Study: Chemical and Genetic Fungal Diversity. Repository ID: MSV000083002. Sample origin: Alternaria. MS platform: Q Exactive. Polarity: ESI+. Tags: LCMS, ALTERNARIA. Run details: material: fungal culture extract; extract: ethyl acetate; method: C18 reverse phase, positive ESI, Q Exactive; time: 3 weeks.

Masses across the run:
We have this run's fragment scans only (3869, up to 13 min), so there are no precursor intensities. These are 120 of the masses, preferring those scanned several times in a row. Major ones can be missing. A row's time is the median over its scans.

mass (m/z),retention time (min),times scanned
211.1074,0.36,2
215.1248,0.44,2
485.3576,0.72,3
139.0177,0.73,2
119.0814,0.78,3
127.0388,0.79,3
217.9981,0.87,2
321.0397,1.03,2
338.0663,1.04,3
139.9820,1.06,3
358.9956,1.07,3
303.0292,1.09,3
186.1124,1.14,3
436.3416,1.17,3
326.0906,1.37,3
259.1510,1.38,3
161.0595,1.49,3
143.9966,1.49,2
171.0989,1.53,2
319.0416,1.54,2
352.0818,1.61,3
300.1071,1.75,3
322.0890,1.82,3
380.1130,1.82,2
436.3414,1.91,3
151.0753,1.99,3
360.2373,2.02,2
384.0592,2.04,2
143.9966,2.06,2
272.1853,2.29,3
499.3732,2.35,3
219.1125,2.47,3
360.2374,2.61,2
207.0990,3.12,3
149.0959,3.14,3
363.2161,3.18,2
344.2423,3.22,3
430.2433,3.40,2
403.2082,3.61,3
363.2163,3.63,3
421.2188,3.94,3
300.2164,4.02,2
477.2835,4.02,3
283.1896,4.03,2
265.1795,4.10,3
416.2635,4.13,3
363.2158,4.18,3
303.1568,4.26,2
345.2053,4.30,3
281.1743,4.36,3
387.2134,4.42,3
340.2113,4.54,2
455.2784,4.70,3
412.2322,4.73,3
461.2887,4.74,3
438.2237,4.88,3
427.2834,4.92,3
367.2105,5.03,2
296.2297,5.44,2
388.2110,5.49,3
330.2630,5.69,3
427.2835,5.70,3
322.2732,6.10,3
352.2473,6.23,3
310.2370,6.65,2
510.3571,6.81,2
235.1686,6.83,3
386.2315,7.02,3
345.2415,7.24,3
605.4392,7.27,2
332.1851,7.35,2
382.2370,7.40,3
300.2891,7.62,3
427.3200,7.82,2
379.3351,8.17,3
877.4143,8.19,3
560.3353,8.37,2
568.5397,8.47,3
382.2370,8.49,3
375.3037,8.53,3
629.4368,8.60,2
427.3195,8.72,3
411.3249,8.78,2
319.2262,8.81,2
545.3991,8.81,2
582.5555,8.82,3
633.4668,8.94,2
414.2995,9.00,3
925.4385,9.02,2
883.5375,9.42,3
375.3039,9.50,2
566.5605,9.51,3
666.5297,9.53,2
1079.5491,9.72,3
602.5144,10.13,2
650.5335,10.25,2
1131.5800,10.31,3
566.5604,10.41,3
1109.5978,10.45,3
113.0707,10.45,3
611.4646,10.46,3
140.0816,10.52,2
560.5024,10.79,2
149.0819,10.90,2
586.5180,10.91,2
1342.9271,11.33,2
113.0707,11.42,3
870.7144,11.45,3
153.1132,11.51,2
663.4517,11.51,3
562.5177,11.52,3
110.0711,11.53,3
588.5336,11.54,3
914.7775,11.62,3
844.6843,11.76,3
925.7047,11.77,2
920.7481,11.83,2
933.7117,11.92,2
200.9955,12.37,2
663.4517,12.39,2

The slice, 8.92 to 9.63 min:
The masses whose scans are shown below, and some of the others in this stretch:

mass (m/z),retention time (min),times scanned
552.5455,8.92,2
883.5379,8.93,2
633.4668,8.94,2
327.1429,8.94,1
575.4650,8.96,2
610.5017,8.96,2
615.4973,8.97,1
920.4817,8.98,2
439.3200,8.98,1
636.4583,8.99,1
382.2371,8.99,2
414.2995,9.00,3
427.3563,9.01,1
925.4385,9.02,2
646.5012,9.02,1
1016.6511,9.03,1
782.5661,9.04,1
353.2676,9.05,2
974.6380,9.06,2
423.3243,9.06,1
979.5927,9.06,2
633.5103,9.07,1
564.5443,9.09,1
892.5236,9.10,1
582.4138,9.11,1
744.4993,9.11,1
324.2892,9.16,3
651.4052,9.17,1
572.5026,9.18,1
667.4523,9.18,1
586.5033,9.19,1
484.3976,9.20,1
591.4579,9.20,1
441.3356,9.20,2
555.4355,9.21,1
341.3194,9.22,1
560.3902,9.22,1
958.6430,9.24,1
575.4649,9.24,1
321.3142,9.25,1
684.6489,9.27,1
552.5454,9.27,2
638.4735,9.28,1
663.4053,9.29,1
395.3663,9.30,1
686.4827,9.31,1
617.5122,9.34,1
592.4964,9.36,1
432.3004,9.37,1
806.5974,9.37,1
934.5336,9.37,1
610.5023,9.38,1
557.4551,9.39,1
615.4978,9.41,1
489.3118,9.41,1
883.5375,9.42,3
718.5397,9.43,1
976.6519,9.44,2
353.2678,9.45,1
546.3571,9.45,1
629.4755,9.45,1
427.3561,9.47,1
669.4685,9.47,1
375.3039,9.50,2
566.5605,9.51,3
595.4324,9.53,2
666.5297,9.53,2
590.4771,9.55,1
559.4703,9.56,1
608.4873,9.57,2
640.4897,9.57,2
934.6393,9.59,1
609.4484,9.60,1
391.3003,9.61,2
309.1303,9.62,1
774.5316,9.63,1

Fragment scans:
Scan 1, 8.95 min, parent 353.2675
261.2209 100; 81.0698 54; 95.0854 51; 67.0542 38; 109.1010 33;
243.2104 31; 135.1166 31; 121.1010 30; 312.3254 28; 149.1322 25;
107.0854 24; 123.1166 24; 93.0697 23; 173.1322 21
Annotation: Composition C21H37O4+; not identified further. Likely class: Fatty Acyls.
Peak formulas, by exact mass: 67.0542 = C5H7+; 81.0698 = C6H9+; 93.0697 = C7H9+; 95.0854 = C7H11+; 107.0854 = C8H11+; 109.1010 = C8H13+; 123.1166 = C9H15+; 135.1166 = C10H15+; 149.1322 = C11H17+; 173.1322 = C13H17+; 243.2104 = C18H27+; 261.2209 = C18H29O+ (loss of C3H8O3)

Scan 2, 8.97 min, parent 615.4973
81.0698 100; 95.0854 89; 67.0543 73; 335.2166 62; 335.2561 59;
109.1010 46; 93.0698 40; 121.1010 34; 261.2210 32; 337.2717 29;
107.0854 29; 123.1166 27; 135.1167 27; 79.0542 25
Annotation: Composition C39H67O5+; not identified further. Likely class: Glycerolipids.
Peak formulas, by exact mass: 67.0543 = C5H7+; 79.0542 = C6H7+; 81.0698 = C6H9+; 93.0698 = C7H9+; 95.0854 = C7H11+; 107.0854 = C8H11+; 109.1010 = C8H13+; 123.1166 = C9H15+; 135.1167 = C10H15+; 261.2210 = C18H29O+

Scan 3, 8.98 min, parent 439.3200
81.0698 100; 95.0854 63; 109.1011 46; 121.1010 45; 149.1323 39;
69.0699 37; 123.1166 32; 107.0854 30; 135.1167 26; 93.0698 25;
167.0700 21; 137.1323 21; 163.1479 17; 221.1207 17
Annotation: Composition C29H43O3+; not identified further.
Peak formulas, by exact mass: 69.0699 = C5H9+; 81.0698 = C6H9+; 93.0698 = C7H9+; 95.0854 = C7H11+; 107.0854 = C8H11+; 109.1011 = C8H13+; 123.1166 = C9H15+; 135.1167 = C10H15+; 137.1323 = C10H17+; 149.1323 = C11H17+; 163.1479 = C12H19+; 167.0700 = C9H11O3+

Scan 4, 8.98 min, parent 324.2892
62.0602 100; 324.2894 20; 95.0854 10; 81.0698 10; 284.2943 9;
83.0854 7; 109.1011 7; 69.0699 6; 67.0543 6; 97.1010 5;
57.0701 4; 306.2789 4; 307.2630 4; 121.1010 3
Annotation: [M+H]+ of NAE 18:2, C20H37NO2.
Peak formulas, by exact mass: 62.0602 = C2H8NO+; 67.0543 = C5H7+; 69.0699 = C5H9+; 81.0698 = C6H9+; 83.0854 = C6H11+; 95.0854 = C7H11+; 97.1010 = C7H13+; 109.1011 = C8H13+; 324.2894 = C20H38NO2+ precursor

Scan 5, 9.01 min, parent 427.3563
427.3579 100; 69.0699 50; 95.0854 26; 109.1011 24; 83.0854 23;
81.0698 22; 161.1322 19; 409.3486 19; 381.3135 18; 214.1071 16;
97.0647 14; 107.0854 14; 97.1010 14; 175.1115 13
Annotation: Ion C29H47O2+, likely [M+H]+ of C29H46O2; structure open.
Peak formulas, by exact mass: 69.0699 = C5H9+; 81.0698 = C6H9+; 83.0854 = C6H11+; 95.0854 = C7H11+; 97.0647 = C6H9O+; 97.1010 = C7H13+; 107.0854 = C8H11+; 109.1011 = C8H13+; 161.1322 = C12H17+; 175.1115 = C12H15O+; 381.3135 = C27H41O+ (loss of C2H6O); 427.3579 = C29H47O2+ precursor

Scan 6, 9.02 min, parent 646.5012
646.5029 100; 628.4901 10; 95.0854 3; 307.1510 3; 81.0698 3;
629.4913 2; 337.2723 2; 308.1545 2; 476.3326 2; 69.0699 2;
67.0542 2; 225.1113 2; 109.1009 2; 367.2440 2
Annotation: Ion C37H69NNaO6+, likely [M+Na]+ of C37H69NO6; structure open.
Peak formulas, by exact mass: 67.0542 = C5H7+; 69.0699 = C5H9+; 81.0698 = C6H9+; 95.0854 = C7H11+; 109.1009 = C8H13+; 225.1113 = C12H17O4+; 307.1510 = C15H24NaO5+; 337.2723 = C21H37O3+; 367.2440 = C19H36NaO5+; 476.3326 = C26H47NNaO5+; 628.4901 = C37H67NNaO5+ (loss of H2O); 646.5029 = C37H69NNaO6+ precursor

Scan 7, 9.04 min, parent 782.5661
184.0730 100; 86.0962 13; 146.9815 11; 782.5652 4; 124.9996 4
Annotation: Composition C42H82NNaO8P+; not identified further. Likely class: Glycerophospholipids.
Peak formulas, by exact mass: 86.0962 = C5H12N+; 146.9815 = C2H5NaO4P+; 782.5652 = C42H82NNaO8P+ precursor

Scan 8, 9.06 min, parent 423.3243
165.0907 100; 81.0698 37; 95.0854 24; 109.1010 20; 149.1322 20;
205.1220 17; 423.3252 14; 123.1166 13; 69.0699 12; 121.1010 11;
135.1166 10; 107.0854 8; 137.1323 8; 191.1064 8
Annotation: Composition C29H43O2+; not identified further. Likely class: Prenol lipids.
Peak formulas, by exact mass: 69.0699 = C5H9+; 81.0698 = C6H9+; 95.0854 = C7H11+; 107.0854 = C8H11+; 109.1010 = C8H13+; 123.1166 = C9H15+; 135.1166 = C10H15+; 137.1323 = C10H17+; 149.1322 = C11H17+; 165.0907 = C10H13O2+; 191.1064 = C12H15O2+; 205.1220 = C13H17O2+; 423.3252 = C29H43O2+ precursor

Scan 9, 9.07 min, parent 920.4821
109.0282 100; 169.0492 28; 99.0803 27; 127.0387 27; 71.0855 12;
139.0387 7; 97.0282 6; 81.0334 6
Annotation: Ion C44H74NO19+, likely [M+NH4]+ of C44H70O19; structure open. Likely class: Saccharolipids.
Peak formulas, by exact mass: 71.0855 = C5H11+; 81.0334 = C5H5O+; 97.0282 = C5H5O2+; 99.0803 = C6H11O+; 109.0282 = C6H5O2+; 127.0387 = C6H7O3+; 139.0387 = C7H7O3+; 169.0492 = C8H9O4+

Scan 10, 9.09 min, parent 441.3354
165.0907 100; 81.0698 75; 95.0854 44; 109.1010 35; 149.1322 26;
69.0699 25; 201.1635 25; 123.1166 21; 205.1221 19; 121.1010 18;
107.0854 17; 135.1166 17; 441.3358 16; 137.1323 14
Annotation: Ion C29H45O3+, likely [M+H]+ of C29H44O3; structure open.
Possible structures for C29H44O3 [M+H]+ (probability): Vatiquinone, CC(C)=CCCC(C)=CCCC(C)=CCCC(C)(O)CCC1=C(C)C(=O)C(C)=C(C)C1=O, p=0.41; 13'-hydroxy-alpha-tocotrienol, CC(=CCCC(C)=CCCC(C)=CCCC1(C)CCc2c(C)c(O)c(C)c(C)c2O1)CO, p=0.13; CC(C)=CCCC(C)=CCCC(C)=CCCC1(C)CCc2c(CO)c(O)c(C)c(C)c2O1, p=0.06; something else, p=0.40
Peak formulas, by exact mass: 69.0699 = C5H9+; 81.0698 = C6H9+; 95.0854 = C7H11+; 107.0854 = C8H11+; 109.1010 = C8H13+; 123.1166 = C9H15+; 135.1166 = C10H15+; 137.1323 = C10H17+; 149.1322 = C11H17+; 165.0907 = C10H13O2+; 201.1635 = C15H21+; 205.1221 = C13H17O2+; 441.3358 = C29H45O3+ precursor

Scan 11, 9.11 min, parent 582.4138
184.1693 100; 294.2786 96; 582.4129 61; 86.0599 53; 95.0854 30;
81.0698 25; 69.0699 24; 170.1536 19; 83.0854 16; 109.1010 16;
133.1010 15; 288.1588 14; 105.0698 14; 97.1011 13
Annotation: Tentative composition C36H56NO5+.
Peak formulas, by exact mass: 69.0699 = C5H9+; 81.0698 = C6H9+; 83.0854 = C6H11+; 86.0599 = C4H8NO+; 95.0854 = C7H11+; 97.1011 = C7H13+; 105.0698 = C8H9+; 109.1010 = C8H13+; 133.1010 = C10H13+; 170.1536 = C10H20NO+; 184.1693 = C11H22NO+; 288.1588 = C17H22NO3+; 294.2786 = C19H36NO+; 582.4129 = C36H56NO5+ precursor

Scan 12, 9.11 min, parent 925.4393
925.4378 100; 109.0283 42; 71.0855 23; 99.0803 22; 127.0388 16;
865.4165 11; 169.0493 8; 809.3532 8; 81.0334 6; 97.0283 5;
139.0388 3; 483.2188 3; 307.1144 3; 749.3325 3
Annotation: Comes out with scan 9, and together they fit one molecule, C44H70O19, as [M+NH4]+ there and [M+Na]+ here. That would make the ion C44H70NaO19+.
Peak formulas, by exact mass: 71.0855 = C5H11+; 81.0334 = C5H5O+; 97.0283 = C5H5O2+; 99.0803 = C6H11O+; 109.0283 = C6H5O2+; 127.0388 = C6H7O3+; 139.0388 = C7H7O3+; 169.0493 = C8H9O4+; 307.1144 = C14H20NaO6+; 483.2188 = C22H36NaO10+; 749.3325 = C36H54NaO15+; 809.3532 = C38H58NaO17+; 865.4165 = C42H66NaO17+ (loss of C2H4O2); 925.4378 = C44H70NaO19+ precursor

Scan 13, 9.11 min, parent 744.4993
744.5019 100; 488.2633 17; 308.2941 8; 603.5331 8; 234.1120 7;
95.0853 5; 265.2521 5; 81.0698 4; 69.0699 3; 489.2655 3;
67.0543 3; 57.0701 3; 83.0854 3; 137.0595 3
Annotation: Fragments with one fitting formula: 137.0595 C8H9O2+, 95.0853 C7H11+, 83.0854 C6H11+, 81.0698 C6H9+, 69.0699 C5H9+, 67.0543 C5H7+, 57.0701 C4H9+. Formula: undetermined. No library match.

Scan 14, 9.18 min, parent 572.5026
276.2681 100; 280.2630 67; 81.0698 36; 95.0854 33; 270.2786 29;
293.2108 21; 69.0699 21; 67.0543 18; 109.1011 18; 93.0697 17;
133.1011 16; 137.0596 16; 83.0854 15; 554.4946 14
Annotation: Tentative composition C37H66NO3+.
Peak formulas, by exact mass: 67.0543 = C5H7+; 69.0699 = C5H9+; 81.0698 = C6H9+; 83.0854 = C6H11+; 93.0697 = C7H9+; 95.0854 = C7H11+; 109.1011 = C8H13+; 133.1011 = C10H13+; 137.0596 = C8H9O2+; 270.2786 = C17H36NO+; 276.2681 = C19H34N+; 280.2630 = C18H34NO+; 293.2108 = C18H29O3+

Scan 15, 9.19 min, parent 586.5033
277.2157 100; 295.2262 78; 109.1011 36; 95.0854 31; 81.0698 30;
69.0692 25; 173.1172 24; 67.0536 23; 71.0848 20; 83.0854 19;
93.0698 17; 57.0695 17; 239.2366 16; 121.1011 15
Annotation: Ion C34H68NO6+, likely [M+NH4]+ of C34H64O6; structure open. Likely class: Fatty Acyls.
Peak formulas, by exact mass: 57.0695 = C4H9+; 67.0536 = C5H7+; 69.0692 = C5H9+; 71.0848 = C5H11+; 81.0698 = C6H9+; 83.0854 = C6H11+; 93.0698 = C7H9+; 95.0854 = C7H11+; 109.1011 = C8H13+; 173.1172 = C9H17O3+; 239.2366 = C16H31O+; 277.2157 = C18H29O2+; 295.2262 = C18H31O3+

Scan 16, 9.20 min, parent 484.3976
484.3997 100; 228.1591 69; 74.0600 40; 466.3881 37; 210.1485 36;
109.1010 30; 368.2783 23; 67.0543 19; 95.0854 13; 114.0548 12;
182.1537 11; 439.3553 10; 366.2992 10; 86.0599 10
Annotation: Ion C28H54NO5+, likely [M+H]+ of C28H53NO5; structure open.
Peak formulas, by exact mass: 67.0543 = C5H7+; 74.0600 = C3H8NO+; 86.0599 = C4H8NO+; 95.0854 = C7H11+; 109.1010 = C8H13+; 114.0548 = C5H8NO2+; 182.1537 = C11H20NO+; 210.1485 = C12H20NO2+; 228.1591 = C12H22NO3+; 366.2992 = C22H40NO3+; 368.2783 = C21H38NO4+; 466.3881 = C28H52NO4+ (loss of H2O); 484.3997 = C28H54NO5+ precursor

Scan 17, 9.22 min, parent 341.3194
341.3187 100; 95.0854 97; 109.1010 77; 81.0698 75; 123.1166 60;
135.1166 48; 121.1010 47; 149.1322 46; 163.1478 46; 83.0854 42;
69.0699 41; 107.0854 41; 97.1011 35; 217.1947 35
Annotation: Composition C25H41+; not identified further.
Peak formulas, by exact mass: 69.0699 = C5H9+; 81.0698 = C6H9+; 83.0854 = C6H11+; 95.0854 = C7H11+; 97.1011 = C7H13+; 107.0854 = C8H11+; 109.1010 = C8H13+; 123.1166 = C9H15+; 135.1166 = C10H15+; 149.1322 = C11H17+; 163.1478 = C12H19+; 217.1947 = C16H25+; 341.3187 = C25H41+ precursor

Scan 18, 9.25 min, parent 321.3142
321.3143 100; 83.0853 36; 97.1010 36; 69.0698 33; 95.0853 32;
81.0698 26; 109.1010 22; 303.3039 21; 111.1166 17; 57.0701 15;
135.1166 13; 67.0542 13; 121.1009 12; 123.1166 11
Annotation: Composition C22H41O+; not identified further. Likely class: Fatty Acyls.
Peak formulas, by exact mass: 57.0701 = C4H9+; 67.0542 = C5H7+; 69.0698 = C5H9+; 81.0698 = C6H9+; 83.0853 = C6H11+; 95.0853 = C7H11+; 97.1010 = C7H13+; 109.1010 = C8H13+; 111.1166 = C8H15+; 123.1166 = C9H15+; 135.1166 = C10H15+; 303.3039 = C22H39+ (loss of H2O); 321.3143 = C22H41O+ precursor

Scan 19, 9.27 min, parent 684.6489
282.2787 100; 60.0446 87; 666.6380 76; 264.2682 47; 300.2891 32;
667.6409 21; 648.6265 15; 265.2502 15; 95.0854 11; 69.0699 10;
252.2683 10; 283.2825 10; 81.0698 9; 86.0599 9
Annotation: Composition C42H86NO5+; not identified further. Likely class: Sphingolipids.
Peak formulas, by exact mass: 60.0446 = C2H6NO+; 69.0699 = C5H9+; 81.0698 = C6H9+; 86.0599 = C4H8NO+; 95.0854 = C7H11+; 252.2683 = C17H34N+; 264.2682 = C18H34N+; 282.2787 = C18H36NO+; 300.2891 = C18H38NO2+; 648.6265 = C42H82NO3+ (loss of 2 H2O); 666.6380 = C42H84NO4+ (loss of H2O)

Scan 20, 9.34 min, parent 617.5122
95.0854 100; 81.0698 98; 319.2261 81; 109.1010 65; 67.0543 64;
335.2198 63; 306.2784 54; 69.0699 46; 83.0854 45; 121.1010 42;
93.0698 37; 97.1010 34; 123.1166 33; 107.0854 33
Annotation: Tentative composition C39H69O5+.
Peak formulas, by exact mass: 67.0543 = C5H7+; 69.0699 = C5H9+; 81.0698 = C6H9+; 83.0854 = C6H11+; 93.0698 = C7H9+; 95.0854 = C7H11+; 97.1010 = C7H13+; 107.0854 = C8H11+; 109.1010 = C8H13+; 123.1166 = C9H15+; 319.2261 = C20H31O3+

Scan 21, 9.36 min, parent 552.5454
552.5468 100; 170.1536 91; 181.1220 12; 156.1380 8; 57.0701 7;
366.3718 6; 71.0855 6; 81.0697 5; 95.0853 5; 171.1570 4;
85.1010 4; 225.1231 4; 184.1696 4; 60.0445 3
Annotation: Ion C34H70N3O2+, likely [M+H]+ of C34H69N3O2; structure open. Likely class: Fatty Acyls.
Possible structures for C34H69N3O2 [M+H]+ (probability): CCCCCCCCCCCCCCCCCCCC(=O)NCCCCNCCCNC(=O)CCCCCC (in silico), p=0.12; something else, p=0.88
Peak formulas, by exact mass: 57.0701 = C4H9+; 71.0855 = C5H11+; 81.0697 = C6H9+; 85.1010 = C6H13+; 95.0853 = C7H11+; 156.1380 = C9H18NO+; 170.1536 = C10H20NO+; 181.1220 = C11H17O2+; 366.3718 = C24H48NO+; 552.5468 = C34H70N3O2+ precursor

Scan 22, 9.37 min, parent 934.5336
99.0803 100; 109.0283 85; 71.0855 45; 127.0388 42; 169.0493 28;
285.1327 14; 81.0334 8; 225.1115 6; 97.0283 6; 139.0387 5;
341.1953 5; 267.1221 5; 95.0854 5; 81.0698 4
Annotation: Ion C46H80NO18+, likely [M+NH4]+ of C46H76O18; structure open.
Peak formulas, by exact mass: 71.0855 = C5H11+; 81.0334 = C5H5O+; 95.0854 = C7H11+; 97.0283 = C5H5O2+; 99.0803 = C6H11O+; 109.0283 = C6H5O2+; 127.0388 = C6H7O3+; 139.0387 = C7H7O3+; 169.0493 = C8H9O4+; 225.1115 = C12H17O4+; 267.1221 = C14H19O5+; 285.1327 = C14H21O6+; 341.1953 = C18H29O6+

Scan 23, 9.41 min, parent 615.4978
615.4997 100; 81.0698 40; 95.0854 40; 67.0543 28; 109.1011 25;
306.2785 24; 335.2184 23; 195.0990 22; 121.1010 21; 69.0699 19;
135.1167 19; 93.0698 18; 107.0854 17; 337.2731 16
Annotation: Composition C39H67O5+; not identified further. Likely class: Glycerolipids.
Peak formulas, by exact mass: 67.0543 = C5H7+; 69.0699 = C5H9+; 81.0698 = C6H9+; 93.0698 = C7H9+; 95.0854 = C7H11+; 107.0854 = C8H11+; 109.1011 = C8H13+; 135.1167 = C10H15+; 337.2731 = C21H37O3+; 615.4997 = C39H67O5+ precursor

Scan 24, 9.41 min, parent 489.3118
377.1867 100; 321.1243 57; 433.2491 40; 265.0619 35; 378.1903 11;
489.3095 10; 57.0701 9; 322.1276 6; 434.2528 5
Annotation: Ion C29H46O4P+, likely [M+H]+ of C29H45O4P; structure open. Likely class: Organic phosphoric acids and derivatives.
Peak formulas, by exact mass: 57.0701 = C4H9+; 265.0619 = C13H14O4P+; 321.1243 = C17H22O4P+; 377.1867 = C21H30O4P+; 433.2491 = C25H38O4P+ (loss of C4H8); 489.3095 = C29H46O4P+ precursor

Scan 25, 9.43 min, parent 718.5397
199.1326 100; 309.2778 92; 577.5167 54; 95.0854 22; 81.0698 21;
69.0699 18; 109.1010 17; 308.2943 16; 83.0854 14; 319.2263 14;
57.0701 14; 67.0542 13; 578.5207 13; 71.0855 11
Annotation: Level 3: PE 34:1 | C39H76NO8P | [M+H]+.
Peak formulas, by exact mass: 57.0701 = C4H9+; 67.0542 = C5H7+; 69.0699 = C5H9+; 71.0855 = C5H11+; 81.0698 = C6H9+; 83.0854 = C6H11+; 95.0854 = C7H11+; 109.1010 = C8H13+; 199.1326 = C11H19O3+; 308.2943 = C20H38NO+; 309.2778 = C20H37O2+; 319.2263 = C20H31O3+; 577.5167 = C37H69O4+

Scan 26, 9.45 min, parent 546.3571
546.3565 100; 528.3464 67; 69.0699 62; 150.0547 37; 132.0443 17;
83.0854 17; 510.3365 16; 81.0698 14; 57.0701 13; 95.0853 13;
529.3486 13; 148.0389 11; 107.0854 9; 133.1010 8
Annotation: Level 4: C35H48NO4+.
Peak formulas, by exact mass: 57.0701 = C4H9+; 69.0699 = C5H9+; 81.0698 = C6H9+; 83.0854 = C6H11+; 95.0853 = C7H11+; 107.0854 = C8H11+; 132.0443 = C8H6NO+; 133.1010 = C10H13+; 148.0389 = C8H6NO2+; 150.0547 = C8H8NO2+; 510.3365 = C35H44NO2+ (loss of 2 H2O); 528.3464 = C35H46NO3+ (loss of H2O); 546.3565 = C35H48NO4+ precursor

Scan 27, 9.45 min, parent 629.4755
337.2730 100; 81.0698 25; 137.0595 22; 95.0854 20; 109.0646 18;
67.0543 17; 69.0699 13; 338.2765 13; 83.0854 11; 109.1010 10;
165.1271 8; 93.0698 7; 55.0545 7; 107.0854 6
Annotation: Tentative composition C39H65O6+. Another ion of the same compound would help confirm this.
Peak formulas, by exact mass: 55.0545 = C4H7+; 67.0543 = C5H7+; 69.0699 = C5H9+; 81.0698 = C6H9+; 83.0854 = C6H11+; 93.0698 = C7H9+; 95.0854 = C7H11+; 107.0854 = C8H11+; 109.0646 = C7H9O+; 109.1010 = C8H13+; 137.0595 = C8H9O2+; 165.1271 = C11H17O+; 337.2730 = C21H37O3+

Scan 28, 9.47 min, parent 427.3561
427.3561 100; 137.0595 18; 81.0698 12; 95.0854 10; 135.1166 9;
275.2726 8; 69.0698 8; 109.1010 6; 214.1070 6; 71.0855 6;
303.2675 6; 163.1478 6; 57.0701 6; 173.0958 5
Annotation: Composition C29H47O2+; not identified further.
Peak formulas, by exact mass: 57.0701 = C4H9+; 69.0698 = C5H9+; 71.0855 = C5H11+; 81.0698 = C6H9+; 95.0854 = C7H11+; 109.1010 = C8H13+; 135.1166 = C10H15+; 137.0595 = C8H9O2+; 163.1478 = C12H19+; 173.0958 = C12H13O+; 275.2726 = C20H35+; 303.2675 = C21H35O+; 427.3561 = C29H47O2+ precursor

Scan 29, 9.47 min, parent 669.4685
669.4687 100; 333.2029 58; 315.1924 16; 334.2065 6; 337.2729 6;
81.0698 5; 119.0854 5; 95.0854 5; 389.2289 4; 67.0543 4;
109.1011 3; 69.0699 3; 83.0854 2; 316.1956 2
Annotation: Fragments with one fitting formula: 119.0854 C9H11+, 109.1011 C8H13+, 95.0854 C7H11+, 81.0698 C6H9+, 69.0699 C5H9+, 67.0543 C5H7+. Formula candidates: C39H66NaO7+ 0.47. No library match.

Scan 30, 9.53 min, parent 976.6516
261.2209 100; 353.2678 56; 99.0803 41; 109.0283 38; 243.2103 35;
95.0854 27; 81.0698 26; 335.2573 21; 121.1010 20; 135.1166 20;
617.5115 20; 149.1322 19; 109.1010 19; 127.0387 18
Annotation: Fragments with one fitting formula: 149.1322 C11H17+, 135.1166 C10H15+, 127.0387 C6H7O3+, 109.1010 C8H13+, 109.0283 C6H5O2+, 99.0803 C6H11O+, 95.0854 C7H11+, 81.0698 C6H9+. Formula: undetermined. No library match.

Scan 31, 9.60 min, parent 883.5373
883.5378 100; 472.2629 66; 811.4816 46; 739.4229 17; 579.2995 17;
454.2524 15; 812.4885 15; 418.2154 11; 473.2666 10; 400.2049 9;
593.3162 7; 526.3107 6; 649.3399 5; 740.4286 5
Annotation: Formula: undetermined. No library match.

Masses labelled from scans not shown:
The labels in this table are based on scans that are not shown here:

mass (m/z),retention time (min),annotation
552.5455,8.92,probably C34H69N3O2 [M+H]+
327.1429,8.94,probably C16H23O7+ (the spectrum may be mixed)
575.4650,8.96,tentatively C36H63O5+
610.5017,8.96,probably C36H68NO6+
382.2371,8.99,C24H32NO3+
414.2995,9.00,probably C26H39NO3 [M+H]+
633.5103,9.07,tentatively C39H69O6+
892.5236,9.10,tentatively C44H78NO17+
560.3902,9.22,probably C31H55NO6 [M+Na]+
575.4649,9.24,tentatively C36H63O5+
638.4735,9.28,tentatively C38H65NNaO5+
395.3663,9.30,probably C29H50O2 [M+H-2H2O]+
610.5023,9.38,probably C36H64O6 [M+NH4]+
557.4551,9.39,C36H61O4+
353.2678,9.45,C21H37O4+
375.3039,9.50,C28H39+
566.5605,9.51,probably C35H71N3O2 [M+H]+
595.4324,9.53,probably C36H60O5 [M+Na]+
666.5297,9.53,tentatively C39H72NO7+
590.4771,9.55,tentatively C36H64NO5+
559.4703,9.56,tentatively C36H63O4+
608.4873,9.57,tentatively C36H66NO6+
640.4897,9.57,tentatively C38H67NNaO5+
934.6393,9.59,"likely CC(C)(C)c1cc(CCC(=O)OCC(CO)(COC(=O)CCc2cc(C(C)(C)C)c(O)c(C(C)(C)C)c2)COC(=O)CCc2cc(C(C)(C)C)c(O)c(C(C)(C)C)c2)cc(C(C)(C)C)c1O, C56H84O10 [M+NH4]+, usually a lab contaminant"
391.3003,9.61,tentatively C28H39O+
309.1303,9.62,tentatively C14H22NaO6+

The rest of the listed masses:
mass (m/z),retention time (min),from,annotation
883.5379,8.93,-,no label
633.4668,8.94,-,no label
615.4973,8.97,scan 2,C39H67O5+
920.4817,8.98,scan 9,probably C44H70O19 [M+NH4]+
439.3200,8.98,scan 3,C29H43O3+
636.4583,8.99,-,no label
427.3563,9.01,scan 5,probably C29H46O2 [M+H]+
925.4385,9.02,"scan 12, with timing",probably [M+Na]+ of the molecule that gives 920.4817 (C44H70O19)
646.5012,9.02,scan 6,probably C37H69NO6 [M+Na]+
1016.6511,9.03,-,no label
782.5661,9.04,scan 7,C42H82NNaO8P+
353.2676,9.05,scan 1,C21H37O4+
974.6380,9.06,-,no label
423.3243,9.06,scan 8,C29H43O2+
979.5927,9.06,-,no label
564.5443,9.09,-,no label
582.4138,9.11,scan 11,tentatively C36H56NO5+
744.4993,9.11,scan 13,no label
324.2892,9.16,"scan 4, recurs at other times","NAE 18:2, C20H37NO2 [M+H]+ (perhaps background, or a peak's tail)"
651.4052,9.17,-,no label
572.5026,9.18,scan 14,tentatively C37H66NO3+
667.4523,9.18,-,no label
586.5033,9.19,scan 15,probably C34H64O6 [M+NH4]+
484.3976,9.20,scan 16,probably C28H53NO5 [M+H]+
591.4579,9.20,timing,probably [M+Na]+ of the molecule that gives 586.5033 (C34H64O6)
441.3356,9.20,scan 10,probably C29H44O3 [M+H]+
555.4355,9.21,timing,probably [M+NH4]+ of the molecule that gives 560.3902 (C31H55NO6)
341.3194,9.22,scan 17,C25H41+
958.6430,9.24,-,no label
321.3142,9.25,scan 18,C22H41O+
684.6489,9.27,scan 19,C42H86NO5+
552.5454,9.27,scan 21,probably C34H69N3O2 [M+H]+
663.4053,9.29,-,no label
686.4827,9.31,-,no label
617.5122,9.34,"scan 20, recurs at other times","tentatively C39H69O5+ (perhaps background, or a peak's tail)"
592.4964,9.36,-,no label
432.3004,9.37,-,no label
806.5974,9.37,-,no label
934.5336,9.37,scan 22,probably C46H76O18 [M+NH4]+
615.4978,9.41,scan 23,C39H67O5+
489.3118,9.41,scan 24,probably C29H45O4P [M+H]+
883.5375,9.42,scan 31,no label
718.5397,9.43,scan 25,"PE 34:1, C39H76NO8P [M+H]+"
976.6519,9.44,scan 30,no label
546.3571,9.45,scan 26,C35H48NO4+
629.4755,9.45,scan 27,tentatively C39H65O6+
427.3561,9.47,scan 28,C29H47O2+
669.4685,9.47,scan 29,no label
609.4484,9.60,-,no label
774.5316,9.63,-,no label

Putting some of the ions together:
- At 8.98 min, 2 masses probably come from one molecule, C44H70O19: 920.4817 [M+NH4]+ and 925.4385 [M+Na]+.
- At 9.19 min, 2 masses probably come from one molecule, C34H64O6: 586.5033 [M+NH4]+ and 591.4579 [M+Na]+.
- At 9.22 min, 2 masses probably come from one molecule, C31H55NO6: 560.3902 [M+Na]+ and 555.4355 [M+NH4]+.